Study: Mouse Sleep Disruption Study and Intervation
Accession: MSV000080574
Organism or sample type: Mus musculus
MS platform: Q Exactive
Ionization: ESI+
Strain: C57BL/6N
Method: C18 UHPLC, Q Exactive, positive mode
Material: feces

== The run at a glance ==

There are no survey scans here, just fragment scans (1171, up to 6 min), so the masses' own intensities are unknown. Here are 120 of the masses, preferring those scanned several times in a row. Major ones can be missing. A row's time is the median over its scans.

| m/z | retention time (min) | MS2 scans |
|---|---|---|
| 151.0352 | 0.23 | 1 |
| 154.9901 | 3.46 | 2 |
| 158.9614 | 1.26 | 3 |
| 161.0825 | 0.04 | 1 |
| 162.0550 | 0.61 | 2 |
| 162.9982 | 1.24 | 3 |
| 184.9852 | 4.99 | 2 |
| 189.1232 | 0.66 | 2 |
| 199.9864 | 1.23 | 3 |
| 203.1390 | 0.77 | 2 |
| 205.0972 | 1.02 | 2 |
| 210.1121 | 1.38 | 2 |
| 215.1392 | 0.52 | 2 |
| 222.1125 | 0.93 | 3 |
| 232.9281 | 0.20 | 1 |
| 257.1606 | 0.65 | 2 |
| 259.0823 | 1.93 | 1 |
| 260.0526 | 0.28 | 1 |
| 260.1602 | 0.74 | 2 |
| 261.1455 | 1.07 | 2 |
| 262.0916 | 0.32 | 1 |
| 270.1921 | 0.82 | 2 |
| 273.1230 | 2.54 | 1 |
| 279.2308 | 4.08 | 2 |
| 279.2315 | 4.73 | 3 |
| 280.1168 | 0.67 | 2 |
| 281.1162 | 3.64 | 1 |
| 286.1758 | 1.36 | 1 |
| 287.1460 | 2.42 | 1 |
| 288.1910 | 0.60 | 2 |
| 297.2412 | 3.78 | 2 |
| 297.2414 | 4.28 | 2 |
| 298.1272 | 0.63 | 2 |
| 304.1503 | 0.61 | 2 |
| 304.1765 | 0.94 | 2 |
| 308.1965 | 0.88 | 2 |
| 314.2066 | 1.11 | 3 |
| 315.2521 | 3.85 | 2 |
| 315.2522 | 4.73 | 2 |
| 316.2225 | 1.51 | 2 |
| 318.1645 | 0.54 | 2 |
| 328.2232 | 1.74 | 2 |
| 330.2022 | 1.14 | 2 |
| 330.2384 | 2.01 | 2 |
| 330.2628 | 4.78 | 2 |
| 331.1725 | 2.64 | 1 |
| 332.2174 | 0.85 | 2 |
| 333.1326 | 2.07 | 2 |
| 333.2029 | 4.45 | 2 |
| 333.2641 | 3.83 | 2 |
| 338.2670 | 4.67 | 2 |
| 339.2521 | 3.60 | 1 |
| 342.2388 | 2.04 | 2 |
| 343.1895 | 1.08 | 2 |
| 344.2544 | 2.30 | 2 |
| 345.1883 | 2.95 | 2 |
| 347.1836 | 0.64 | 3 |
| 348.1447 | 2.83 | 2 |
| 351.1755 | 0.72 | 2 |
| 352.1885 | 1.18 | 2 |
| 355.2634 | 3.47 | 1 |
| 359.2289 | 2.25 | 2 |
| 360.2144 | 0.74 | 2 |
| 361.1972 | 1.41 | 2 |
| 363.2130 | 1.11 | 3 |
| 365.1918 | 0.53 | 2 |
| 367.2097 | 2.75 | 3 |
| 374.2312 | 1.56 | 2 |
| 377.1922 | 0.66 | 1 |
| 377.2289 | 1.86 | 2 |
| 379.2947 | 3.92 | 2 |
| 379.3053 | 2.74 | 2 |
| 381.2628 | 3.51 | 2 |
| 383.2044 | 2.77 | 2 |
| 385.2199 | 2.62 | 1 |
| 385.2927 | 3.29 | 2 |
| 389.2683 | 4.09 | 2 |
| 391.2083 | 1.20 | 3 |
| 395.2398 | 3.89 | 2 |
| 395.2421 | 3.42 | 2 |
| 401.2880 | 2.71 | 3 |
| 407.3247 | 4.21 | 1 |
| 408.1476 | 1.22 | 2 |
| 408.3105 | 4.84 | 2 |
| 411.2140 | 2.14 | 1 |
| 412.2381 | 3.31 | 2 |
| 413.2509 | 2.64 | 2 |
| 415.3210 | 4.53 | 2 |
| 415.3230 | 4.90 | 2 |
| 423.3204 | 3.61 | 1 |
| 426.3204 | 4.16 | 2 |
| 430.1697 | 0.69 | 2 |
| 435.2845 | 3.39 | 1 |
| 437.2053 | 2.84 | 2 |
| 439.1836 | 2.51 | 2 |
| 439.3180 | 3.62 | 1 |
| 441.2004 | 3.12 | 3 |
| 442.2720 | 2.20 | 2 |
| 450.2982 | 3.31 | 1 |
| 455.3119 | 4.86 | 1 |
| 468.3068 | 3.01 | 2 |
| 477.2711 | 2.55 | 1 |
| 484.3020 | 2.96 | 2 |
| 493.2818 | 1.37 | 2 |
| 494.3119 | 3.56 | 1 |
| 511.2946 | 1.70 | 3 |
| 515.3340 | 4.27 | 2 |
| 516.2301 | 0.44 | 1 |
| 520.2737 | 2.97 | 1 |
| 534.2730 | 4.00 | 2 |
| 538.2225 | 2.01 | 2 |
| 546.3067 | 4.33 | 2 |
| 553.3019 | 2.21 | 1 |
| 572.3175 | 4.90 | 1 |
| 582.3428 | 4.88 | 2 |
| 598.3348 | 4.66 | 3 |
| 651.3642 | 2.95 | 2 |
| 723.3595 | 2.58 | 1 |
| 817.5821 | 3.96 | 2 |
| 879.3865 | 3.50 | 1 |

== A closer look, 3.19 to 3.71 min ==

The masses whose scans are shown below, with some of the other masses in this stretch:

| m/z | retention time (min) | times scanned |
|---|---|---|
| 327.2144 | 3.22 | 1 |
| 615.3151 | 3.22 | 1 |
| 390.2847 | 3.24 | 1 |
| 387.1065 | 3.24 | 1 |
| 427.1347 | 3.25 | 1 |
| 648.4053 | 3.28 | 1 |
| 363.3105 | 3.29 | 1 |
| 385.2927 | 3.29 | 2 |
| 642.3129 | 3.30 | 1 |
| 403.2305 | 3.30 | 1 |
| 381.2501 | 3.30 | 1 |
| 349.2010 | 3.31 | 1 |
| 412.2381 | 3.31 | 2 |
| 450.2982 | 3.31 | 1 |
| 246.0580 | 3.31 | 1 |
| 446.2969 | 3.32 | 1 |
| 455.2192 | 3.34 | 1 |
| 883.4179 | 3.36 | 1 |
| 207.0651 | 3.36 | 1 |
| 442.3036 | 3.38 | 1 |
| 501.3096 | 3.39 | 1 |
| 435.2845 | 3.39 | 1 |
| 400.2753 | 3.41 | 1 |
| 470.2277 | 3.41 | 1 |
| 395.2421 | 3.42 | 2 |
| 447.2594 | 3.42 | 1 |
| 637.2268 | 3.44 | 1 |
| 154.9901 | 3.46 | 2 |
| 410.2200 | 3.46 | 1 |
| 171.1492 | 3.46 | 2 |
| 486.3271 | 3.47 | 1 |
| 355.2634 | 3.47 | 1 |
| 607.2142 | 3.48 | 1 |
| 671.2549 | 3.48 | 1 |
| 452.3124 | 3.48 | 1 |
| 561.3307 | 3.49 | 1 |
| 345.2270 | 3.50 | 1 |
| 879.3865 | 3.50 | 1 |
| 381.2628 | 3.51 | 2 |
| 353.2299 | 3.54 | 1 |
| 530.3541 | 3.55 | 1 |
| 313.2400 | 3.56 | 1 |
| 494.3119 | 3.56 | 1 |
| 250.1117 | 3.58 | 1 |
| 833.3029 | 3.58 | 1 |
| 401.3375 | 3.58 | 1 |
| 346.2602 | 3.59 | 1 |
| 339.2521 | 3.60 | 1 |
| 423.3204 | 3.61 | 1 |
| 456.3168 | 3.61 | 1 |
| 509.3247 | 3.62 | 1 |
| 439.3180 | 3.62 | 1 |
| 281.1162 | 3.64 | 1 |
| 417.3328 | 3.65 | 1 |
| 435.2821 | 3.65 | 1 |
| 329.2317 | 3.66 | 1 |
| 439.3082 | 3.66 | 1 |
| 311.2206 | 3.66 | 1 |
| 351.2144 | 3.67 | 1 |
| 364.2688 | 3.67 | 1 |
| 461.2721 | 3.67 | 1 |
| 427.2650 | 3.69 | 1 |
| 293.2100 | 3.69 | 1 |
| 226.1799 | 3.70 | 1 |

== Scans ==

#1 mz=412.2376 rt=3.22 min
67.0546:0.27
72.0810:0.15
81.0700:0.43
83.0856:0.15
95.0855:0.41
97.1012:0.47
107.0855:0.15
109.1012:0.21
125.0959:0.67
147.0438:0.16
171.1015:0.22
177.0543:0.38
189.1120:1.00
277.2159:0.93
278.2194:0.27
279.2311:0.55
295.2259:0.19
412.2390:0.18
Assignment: Low-mass fragments fit 109.1012 C8H13+, 107.0855 C8H11+, 97.1012 C7H13+, 95.0855 C7H11+, 83.0856 C6H11+, 81.0700 C6H9+, 72.0810 C4H10N+, 67.0546 C5H7+.

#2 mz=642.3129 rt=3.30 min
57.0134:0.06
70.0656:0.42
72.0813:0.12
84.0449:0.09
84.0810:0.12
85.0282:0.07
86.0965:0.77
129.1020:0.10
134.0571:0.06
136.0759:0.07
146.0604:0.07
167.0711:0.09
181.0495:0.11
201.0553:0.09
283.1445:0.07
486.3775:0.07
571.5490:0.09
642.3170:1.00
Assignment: Best ion formula, uncertain: C35H45N3NaO7+. This ion alone may not settle the call. Confidence 0.69.
Annotated peaks: 642.3170: C35H45N3NaO7+ precursor; 201.0553: C12H9O3+; 181.0495: C9H9O4+; 167.0711: C9H11O3+; 146.0604: C9H8NO+; 136.0759: C8H10NO+; 129.1020: C6H13N2O+; 86.0965: C5H12N+; 85.0282: C4H5O2+; 84.0810: C5H10N+; 84.0449: C4H6NO+; 72.0813: C4H10N+; 70.0656: C4H8N+

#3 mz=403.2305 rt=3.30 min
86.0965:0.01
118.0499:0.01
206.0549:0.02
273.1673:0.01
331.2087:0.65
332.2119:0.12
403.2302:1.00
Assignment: Ion C18H36NaO8+, likely [M+Na]+ of C18H36O8; structure open. Confidence 0.85.

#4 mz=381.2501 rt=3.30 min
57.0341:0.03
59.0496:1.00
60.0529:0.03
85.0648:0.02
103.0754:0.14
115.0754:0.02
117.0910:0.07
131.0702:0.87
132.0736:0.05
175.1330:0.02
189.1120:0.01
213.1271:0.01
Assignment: Comes out with scan 3, and together they fit one molecule, C18H36O8, as [M+Na]+ there and [M+H]+ here. So this ion is probably C18H37O8+.
Annotated peaks: 131.0702: C6H11O3+; 117.0910: C6H13O2+; 103.0754: C5H11O2+; 59.0496: C3H7O+
Possible structures for C18H36O8 [M+H]+ (probability): CC(O)COC(C)COC(C)COC(C)COC(C)COC(C)C(=O)O (in silico): 14%; CC(O)COC(C)COC(C)COC(C)C(=O)OC(C)COC(C)CO: 4%; CC(O)COC(C)COC(C)COC(C)COC(C)COCCC(=O)O: 3%; none of these: 79%

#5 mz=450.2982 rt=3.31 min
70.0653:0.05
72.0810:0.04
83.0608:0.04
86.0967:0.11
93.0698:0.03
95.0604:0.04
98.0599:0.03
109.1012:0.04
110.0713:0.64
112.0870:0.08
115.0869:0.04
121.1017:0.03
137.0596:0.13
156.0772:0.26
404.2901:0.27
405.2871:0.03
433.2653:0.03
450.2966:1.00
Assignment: Best ion formula, uncertain: C24H40N3O5+. Confidence 0.58.
Annotated peaks: 450.2966: C24H40N3O5+ precursor; 404.2901: C23H38N3O3+ (CH2O2 lost); 156.0772: C6H10N3O2+; 137.0596: C8H9O2+; 121.1017: C9H13+; 115.0869: C5H11N2O+; 112.0870: C5H10N3+; 110.0713: C5H8N3+; 109.1012: C8H13+; 98.0599: C5H8NO+; 95.0604: C5H7N2+; 93.0698: C7H9+; 86.0967: C5H12N+; 83.0608: C4H7N2+; 72.0810: C4H10N+; 70.0653: C4H8N+

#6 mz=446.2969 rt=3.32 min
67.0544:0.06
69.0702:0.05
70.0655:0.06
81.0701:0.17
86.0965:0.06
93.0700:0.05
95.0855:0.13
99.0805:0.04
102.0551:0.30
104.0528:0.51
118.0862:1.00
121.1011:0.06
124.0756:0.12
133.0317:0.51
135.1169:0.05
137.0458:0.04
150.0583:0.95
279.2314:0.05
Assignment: Ion C23H44NO5S+, likely [M+H]+ of C23H43NO5S; structure open. A better scan would help confirm this. Confidence 0.78.
Annotated peaks: 279.2314: C18H31O2+; 150.0583: C5H12NO2S+; 135.1169: C10H15+; 133.0317: C5H9O2S+; 124.0756: C7H10NO+; 121.1011: C9H13+; 118.0862: C5H12NO2+; 104.0528: C4H10NS+; 102.0551: C4H8NO2+; 99.0805: C6H11O+; 95.0855: C7H11+; 93.0700: C7H9+; 86.0965: C5H12N+; 81.0701: C6H9+; 70.0655: C4H8N+; 69.0702: C5H9+; 67.0544: C5H7+

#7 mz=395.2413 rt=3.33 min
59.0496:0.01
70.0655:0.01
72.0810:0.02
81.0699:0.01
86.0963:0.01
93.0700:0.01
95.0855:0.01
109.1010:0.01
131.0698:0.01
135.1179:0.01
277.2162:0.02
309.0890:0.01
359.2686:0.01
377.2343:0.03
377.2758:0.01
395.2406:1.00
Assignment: Tentative formulas, best first: C23H31N4O2+ 0.15. Low-mass fragments fit 135.1179 C10H15+, 109.1010 C8H13+, 95.0855 C7H11+, 93.0700 C7H9+, 86.0963 C5H12N+, 81.0699 C6H9+, 72.0810 C4H10N+, 70.0655 C4H8N+, 59.0496 C3H7O+.

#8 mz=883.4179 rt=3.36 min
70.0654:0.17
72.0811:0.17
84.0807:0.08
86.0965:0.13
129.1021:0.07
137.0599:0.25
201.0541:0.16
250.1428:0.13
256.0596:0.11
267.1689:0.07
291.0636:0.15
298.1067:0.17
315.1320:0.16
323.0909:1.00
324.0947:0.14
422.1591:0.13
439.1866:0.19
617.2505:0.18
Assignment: Low-mass fragments fit 86.0965 C5H12N+, 84.0807 C5H10N+, 72.0811 C4H10N+, 70.0654 C4H8N+.

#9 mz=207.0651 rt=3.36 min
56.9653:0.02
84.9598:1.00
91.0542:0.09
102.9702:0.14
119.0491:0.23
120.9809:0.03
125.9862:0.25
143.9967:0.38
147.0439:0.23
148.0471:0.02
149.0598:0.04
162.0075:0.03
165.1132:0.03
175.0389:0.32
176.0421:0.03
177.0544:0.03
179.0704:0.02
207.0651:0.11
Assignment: Reads as calcium adduct ion (CaC5H15N2O4+). Confidence 0.87.

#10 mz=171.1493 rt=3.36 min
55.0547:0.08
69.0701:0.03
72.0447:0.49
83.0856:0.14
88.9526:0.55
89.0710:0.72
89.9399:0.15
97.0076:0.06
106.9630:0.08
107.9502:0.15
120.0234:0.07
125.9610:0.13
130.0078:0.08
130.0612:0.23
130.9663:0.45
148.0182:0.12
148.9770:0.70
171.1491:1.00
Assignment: Ion C9H19N2O+, likely [M+H]+ of C9H18N2O; structure open. Much of the strong signal is not assigned to this ion.

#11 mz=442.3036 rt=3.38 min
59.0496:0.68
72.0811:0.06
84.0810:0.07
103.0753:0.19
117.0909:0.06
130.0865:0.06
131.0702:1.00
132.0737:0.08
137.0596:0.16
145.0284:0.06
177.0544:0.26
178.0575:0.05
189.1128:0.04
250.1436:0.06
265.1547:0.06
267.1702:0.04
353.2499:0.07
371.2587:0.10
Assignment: Best ion formula, uncertain: C20H44NO9+. Confidence 0.50.
Annotated peaks: 189.1128: C9H17O4+; 177.0544: C10H9O3+; 145.0284: C9H5O2+; 137.0596: C8H9O2+; 131.0702: C6H11O3+; 117.0909: C6H13O2+; 103.0753: C5H11O2+; 59.0496: C3H7O+

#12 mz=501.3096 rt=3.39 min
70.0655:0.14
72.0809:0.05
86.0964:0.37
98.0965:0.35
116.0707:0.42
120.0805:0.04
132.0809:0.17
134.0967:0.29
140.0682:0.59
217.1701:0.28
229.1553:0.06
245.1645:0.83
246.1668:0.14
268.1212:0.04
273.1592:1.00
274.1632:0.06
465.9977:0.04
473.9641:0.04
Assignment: Low-mass fragments fit 134.0967 C9H12N+, 132.0809 C9H10N+, 116.0707 C5H10NO2+, 98.0965 C6H12N+, 86.0964 C5H12N+, 70.0655 C4H8N+.

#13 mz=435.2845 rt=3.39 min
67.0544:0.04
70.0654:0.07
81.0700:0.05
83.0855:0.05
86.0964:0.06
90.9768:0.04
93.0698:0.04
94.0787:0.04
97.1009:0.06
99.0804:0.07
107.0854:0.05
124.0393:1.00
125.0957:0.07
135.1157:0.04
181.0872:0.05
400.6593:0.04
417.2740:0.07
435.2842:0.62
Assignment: Best ion formula, uncertain: C24H39N2O5+. Confidence 0.53.
Annotated peaks: 435.2842: C24H39N2O5+ precursor; 417.2740: C24H37N2O4+ (H2O lost); 181.0872: C10H13O3+; 125.0957: C8H13O+; 124.0393: C6H6NO2+; 107.0854: C8H11+; 99.0804: C6H11O+; 97.1009: C7H13+; 86.0964: C5H12N+; 83.0855: C6H11+; 81.0700: C6H9+; 70.0654: C4H8N+; 67.0544: C5H7+

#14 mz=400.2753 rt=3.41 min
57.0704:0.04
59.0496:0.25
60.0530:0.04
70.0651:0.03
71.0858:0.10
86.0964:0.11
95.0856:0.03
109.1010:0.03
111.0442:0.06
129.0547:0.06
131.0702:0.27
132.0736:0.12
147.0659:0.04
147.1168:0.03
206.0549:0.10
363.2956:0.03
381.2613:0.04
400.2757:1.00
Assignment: Low-mass fragments fit 147.1168 C11H15+, 109.1010 C8H13+, 95.0856 C7H11+, 86.0964 C5H12N+, 71.0858 C5H11+, 70.0651 C4H8N+, 59.0496 C3H7O+, 57.0704 C4H9+.

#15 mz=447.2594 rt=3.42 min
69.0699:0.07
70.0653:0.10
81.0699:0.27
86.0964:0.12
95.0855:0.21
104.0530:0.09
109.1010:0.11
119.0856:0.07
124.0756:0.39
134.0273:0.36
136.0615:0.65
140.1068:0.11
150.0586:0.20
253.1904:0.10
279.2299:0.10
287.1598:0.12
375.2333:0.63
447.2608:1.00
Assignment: Low-mass fragments fit 119.0856 C9H11+, 109.1010 C8H13+, 95.0855 C7H11+, 86.0964 C5H12N+, 81.0699 C6H9+, 70.0653 C4H8N+, 69.0699 C5H9+.

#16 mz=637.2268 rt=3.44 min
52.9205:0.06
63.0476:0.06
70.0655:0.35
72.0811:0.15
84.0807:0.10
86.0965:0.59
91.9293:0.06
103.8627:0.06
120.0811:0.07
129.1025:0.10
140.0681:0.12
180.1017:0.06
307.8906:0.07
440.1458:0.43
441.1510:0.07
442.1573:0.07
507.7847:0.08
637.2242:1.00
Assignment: Low-mass fragments fit 120.0811 C8H10N+, 86.0965 C5H12N+, 84.0807 C5H10N+, 72.0811 C4H10N+, 70.0655 C4H8N+.

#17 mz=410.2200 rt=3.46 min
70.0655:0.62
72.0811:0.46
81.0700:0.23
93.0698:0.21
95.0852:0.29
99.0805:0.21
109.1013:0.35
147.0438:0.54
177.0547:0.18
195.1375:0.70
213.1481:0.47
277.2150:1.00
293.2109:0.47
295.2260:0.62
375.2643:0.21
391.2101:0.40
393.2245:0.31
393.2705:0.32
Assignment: Tentative formulas, best first: C21H32NO7+ 0.09. Low-mass fragments fit 109.1013 C8H13+, 95.0852 C7H11+, 93.0698 C7H9+, 81.0700 C6H9+, 72.0811 C4H10N+, 70.0655 C4H8N+.

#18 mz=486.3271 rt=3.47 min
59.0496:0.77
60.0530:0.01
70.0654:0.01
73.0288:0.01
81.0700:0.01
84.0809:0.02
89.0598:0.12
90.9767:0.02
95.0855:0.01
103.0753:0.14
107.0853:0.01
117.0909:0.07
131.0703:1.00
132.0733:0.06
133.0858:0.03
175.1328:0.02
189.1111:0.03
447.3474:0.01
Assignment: Tentative formulas, best first: C22H48NO10+ 0.31. Low-mass fragments fit 89.0598 C4H9O2+, 59.0496 C3H7O+.

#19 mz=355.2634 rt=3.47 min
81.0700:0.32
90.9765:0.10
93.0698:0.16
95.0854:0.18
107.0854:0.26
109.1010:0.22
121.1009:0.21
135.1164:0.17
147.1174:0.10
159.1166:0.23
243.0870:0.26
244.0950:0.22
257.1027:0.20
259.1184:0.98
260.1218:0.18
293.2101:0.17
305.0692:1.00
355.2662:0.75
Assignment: The ion is C24H35O2+. A better scan would help confirm this. Much of the strong signal is not assigned to this ion.

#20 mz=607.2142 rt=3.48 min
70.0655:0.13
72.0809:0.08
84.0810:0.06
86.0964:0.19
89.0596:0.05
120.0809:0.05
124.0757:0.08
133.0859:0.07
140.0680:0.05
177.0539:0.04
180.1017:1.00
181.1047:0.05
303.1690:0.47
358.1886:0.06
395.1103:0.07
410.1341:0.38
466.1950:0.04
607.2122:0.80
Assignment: Low-mass fragments fit 120.0809 C8H10N+, 89.0596 C4H9O2+, 86.0964 C5H12N+, 84.0810 C5H10N+, 72.0809 C4H10N+, 70.0655 C4H8N+.

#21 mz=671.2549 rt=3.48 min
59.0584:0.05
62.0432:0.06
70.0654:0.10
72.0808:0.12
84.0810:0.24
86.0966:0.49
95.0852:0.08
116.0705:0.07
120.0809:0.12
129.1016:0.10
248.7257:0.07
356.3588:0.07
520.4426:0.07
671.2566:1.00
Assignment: Ion C35H40N2NaO10+, likely [M+Na]+ of C35H40N2O10; structure open. This ion alone may not settle the call. Confidence 0.78.
Annotated peaks: 671.2566: C35H40N2NaO10+ precursor; 129.1016: C6H13N2O+; 120.0809: C8H10N+; 116.0705: C5H10NO2+; 95.0852: C7H11+; 86.0966: C5H12N+; 84.0810: C5H10N+; 72.0808: C4H10N+; 70.0654: C4H8N+

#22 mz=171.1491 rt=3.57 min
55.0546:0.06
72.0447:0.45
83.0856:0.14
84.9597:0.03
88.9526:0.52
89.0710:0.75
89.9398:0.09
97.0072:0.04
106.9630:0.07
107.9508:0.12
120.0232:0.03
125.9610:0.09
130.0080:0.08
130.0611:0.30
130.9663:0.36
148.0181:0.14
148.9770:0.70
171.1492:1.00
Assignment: [M+H]+ of C9H18N2O, probably 3-Cyclohexyl-1,1-dimethylurea, CN(C)C(=O)NC1CCCCC1.

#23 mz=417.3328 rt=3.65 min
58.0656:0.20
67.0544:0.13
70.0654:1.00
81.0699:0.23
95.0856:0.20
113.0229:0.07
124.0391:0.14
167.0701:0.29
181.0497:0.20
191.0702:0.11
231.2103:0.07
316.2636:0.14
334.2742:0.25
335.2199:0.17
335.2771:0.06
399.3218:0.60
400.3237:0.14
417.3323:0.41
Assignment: Tentative formulas, best first: C22H45N2O5+ 0.87. If right, neutral C22H44N2O5, [M+H]+. Under C22H45N2O5+: peaks explained: 399.3218 C22H43N2O4+, 334.2742 C21H36NO2+, 316.2636 C21H34NO+, 191.0702 C11H11O3+, 181.0497 C9H9O4+, 167.0701 C9H11O3+, 124.0391 C6H6NO2+, 113.0229 C5H5O3+, 95.0856 C7H11+, 81.0699 C6H9+, 70.0654 C4H8N+, 67.0544 C5H7+, 58.0656 C3H8N+. Losses from the precursor: H2O to 399.3218.

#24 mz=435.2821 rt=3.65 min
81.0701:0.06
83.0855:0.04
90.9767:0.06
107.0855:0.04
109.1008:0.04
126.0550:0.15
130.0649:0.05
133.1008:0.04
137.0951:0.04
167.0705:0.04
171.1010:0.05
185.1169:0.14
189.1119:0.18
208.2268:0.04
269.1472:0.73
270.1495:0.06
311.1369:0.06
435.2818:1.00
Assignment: Best ion formula, uncertain: C22H40N2NaO5+. This ion alone may not settle the call. Confidence 0.73.
Annotated peaks: 435.2818: C22H40N2NaO5+ precursor; 269.1472: C11H22N2NaO4+; 189.1119: C9H17O4+; 185.1169: C10H17O3+; 171.1010: C9H15O3+; 167.0705: C9H11O3+; 137.0951: C9H13O+; 133.1008: C10H13+; 130.0649: C9H8N+; 126.0550: C6H8NO2+; 109.1008: C8H13+; 107.0855: C8H11+; 83.0855: C6H11+; 81.0701: C6H9+

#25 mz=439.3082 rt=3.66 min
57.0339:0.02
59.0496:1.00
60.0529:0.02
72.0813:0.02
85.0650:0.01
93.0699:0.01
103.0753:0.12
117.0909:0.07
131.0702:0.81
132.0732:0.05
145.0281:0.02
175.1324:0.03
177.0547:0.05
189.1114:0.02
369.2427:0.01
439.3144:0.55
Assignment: Tentative formulas, best first: C22H47O6S+ 0.14; C25H43O6+ 0.11. Low-mass fragments fit 59.0496 C3H7O+.

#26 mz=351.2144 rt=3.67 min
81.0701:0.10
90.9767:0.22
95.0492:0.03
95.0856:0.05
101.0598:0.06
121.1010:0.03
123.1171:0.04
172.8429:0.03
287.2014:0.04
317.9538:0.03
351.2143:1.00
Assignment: Best ion formula, uncertain: C20H31O5+. A better scan would help confirm this. Confidence 0.87.
Annotated peaks: 351.2143: C20H31O5+ precursor; 287.2014: C19H27O2+ (CH2O2 + H2O lost); 123.1171: C9H15+; 121.1010: C9H13+; 101.0598: C5H9O2+; 95.0856: C7H11+; 95.0492: C6H7O+; 81.0701: C6H9+

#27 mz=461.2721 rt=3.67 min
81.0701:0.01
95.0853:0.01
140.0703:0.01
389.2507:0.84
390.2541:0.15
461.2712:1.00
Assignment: [M+Na]+ of C21H42O9; a weak lead is CCCCCCOCCOCCOCCOCCOCCOCCOCCC(=O)O or something close to it. Confidence 0.51.
Possible structures for C21H42O9 [M+Na]+ (probability): CCCCCCOCCOCCOCCOCCOCCOCCOCCC(=O)O: 38%; CC(O)COC(C)COC(C)COC(C)COC(C)COC(C)COCCC(=O)O: 17%; CC(O)COC(C)COC(C)COC(C)COC(C)COC(C)COC(C)C(=O)O (in silico): 3%; none of these: 42%

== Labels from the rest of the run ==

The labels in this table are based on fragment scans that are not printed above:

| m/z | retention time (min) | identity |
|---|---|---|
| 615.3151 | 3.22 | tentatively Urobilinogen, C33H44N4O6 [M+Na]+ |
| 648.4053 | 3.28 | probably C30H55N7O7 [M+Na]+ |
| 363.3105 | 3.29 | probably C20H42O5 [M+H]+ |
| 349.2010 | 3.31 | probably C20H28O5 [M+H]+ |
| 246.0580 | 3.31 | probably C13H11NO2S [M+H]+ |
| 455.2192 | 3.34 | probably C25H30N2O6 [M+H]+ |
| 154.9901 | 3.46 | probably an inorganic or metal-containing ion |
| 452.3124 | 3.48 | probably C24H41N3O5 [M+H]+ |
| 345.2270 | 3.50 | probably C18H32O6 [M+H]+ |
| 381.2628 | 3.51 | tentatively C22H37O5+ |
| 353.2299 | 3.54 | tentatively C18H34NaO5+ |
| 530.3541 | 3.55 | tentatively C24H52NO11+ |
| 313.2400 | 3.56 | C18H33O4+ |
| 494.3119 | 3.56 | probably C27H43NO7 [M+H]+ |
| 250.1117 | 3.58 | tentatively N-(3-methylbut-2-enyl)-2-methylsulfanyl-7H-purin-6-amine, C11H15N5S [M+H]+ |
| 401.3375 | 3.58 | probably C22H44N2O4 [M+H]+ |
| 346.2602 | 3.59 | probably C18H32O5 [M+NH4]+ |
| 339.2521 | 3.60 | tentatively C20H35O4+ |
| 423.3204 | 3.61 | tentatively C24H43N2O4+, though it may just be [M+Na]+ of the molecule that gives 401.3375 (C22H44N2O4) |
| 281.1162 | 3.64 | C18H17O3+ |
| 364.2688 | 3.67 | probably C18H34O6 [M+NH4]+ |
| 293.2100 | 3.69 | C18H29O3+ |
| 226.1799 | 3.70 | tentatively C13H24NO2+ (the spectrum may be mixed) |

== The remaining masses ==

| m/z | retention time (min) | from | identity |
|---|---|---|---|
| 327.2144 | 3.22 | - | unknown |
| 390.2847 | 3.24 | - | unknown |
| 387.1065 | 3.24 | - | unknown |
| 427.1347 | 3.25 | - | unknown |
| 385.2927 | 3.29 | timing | probably [M+Na]+ of the molecule that gives 363.3105 (C20H42O5) |
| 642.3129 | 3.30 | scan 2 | tentatively C35H45N3NaO7+ |
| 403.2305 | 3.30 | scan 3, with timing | probably [M+Na]+ of the molecule that gives 381.2501 (C18H36O8) |
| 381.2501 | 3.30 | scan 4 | probably C18H36O8 [M+H]+ |
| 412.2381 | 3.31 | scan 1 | unknown |
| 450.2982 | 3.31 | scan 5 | tentatively C24H40N3O5+ |
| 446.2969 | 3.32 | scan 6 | probably C23H43NO5S [M+H]+ |
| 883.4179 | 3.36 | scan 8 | unknown |
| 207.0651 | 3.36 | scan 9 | probably a calcium adduct ion |
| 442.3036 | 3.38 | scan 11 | tentatively C20H44NO9+ |
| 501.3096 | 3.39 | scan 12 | unknown |
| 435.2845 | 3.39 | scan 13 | tentatively C24H39N2O5+ |
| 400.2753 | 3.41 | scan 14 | unknown |
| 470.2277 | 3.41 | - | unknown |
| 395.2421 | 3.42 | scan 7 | unknown |
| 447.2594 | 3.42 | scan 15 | unknown |
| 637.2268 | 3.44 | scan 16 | unknown |
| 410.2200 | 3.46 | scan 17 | unknown |
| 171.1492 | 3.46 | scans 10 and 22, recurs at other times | likely 3-Cyclohexyl-1,1-dimethylurea, C9H18N2O [M+H]+ (perhaps background, or a peak's tail) |
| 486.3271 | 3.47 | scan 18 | unknown |
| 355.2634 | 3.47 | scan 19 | probably C24H35O2+ (the spectrum may be mixed) |
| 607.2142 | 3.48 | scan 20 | unknown |
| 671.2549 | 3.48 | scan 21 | probably C35H40N2O10 [M+Na]+ |
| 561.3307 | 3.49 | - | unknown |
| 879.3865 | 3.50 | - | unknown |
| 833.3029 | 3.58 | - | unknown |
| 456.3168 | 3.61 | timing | probably [M+NH4]+ of the molecule that gives 461.2721 (tentatively CCCCCCOCCOCCOCCOCCOCCOCCOCCC(=O)O or an isomer), usually a lab contaminant |
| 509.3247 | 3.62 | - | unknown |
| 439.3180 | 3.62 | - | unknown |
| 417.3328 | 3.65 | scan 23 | unknown |
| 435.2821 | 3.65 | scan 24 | tentatively C22H40N2NaO5+ |
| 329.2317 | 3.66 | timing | probably [M+H-H2O]+ of the molecule that gives 364.2688 (C18H34O6) |
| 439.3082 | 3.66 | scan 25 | unknown |
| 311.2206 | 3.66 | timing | probably [M+H-2H2O]+ of the molecule that gives 364.2688 (C18H34O6) |
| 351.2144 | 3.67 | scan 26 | tentatively C20H31O5+ |
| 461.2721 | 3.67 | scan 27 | tentatively CCCCCCOCCOCCOCCOCCOCCOCCOCCC(=O)O or an isomer, C21H42O9 [M+Na]+, usually a lab contaminant |
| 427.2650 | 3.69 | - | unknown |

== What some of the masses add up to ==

- At 3.29 min, 2 masses probably come from one molecule, C20H42O5: 363.3105 [M+H]+ and 385.2927 [M+Na]+.
- At 3.30 min, 2 masses probably come from one molecule, C18H36O8: 381.2501 [M+H]+ and 403.2305 [M+Na]+.
- At 3.67 min, 3 masses probably come from one molecule, C18H34O6: 364.2688 [M+NH4]+, 329.2317 [M+H-H2O]+ and 311.2206 [M+H-2H2O]+.
- At 3.67 min, 2 masses probably come from one molecule, tentatively CCCCCCOCCOCCOCCOCCOCCOCCOCCC(=O)O or an isomer (C21H42O9), usually a lab contaminant: 461.2721 [M+Na]+ and 456.3168 [M+NH4]+.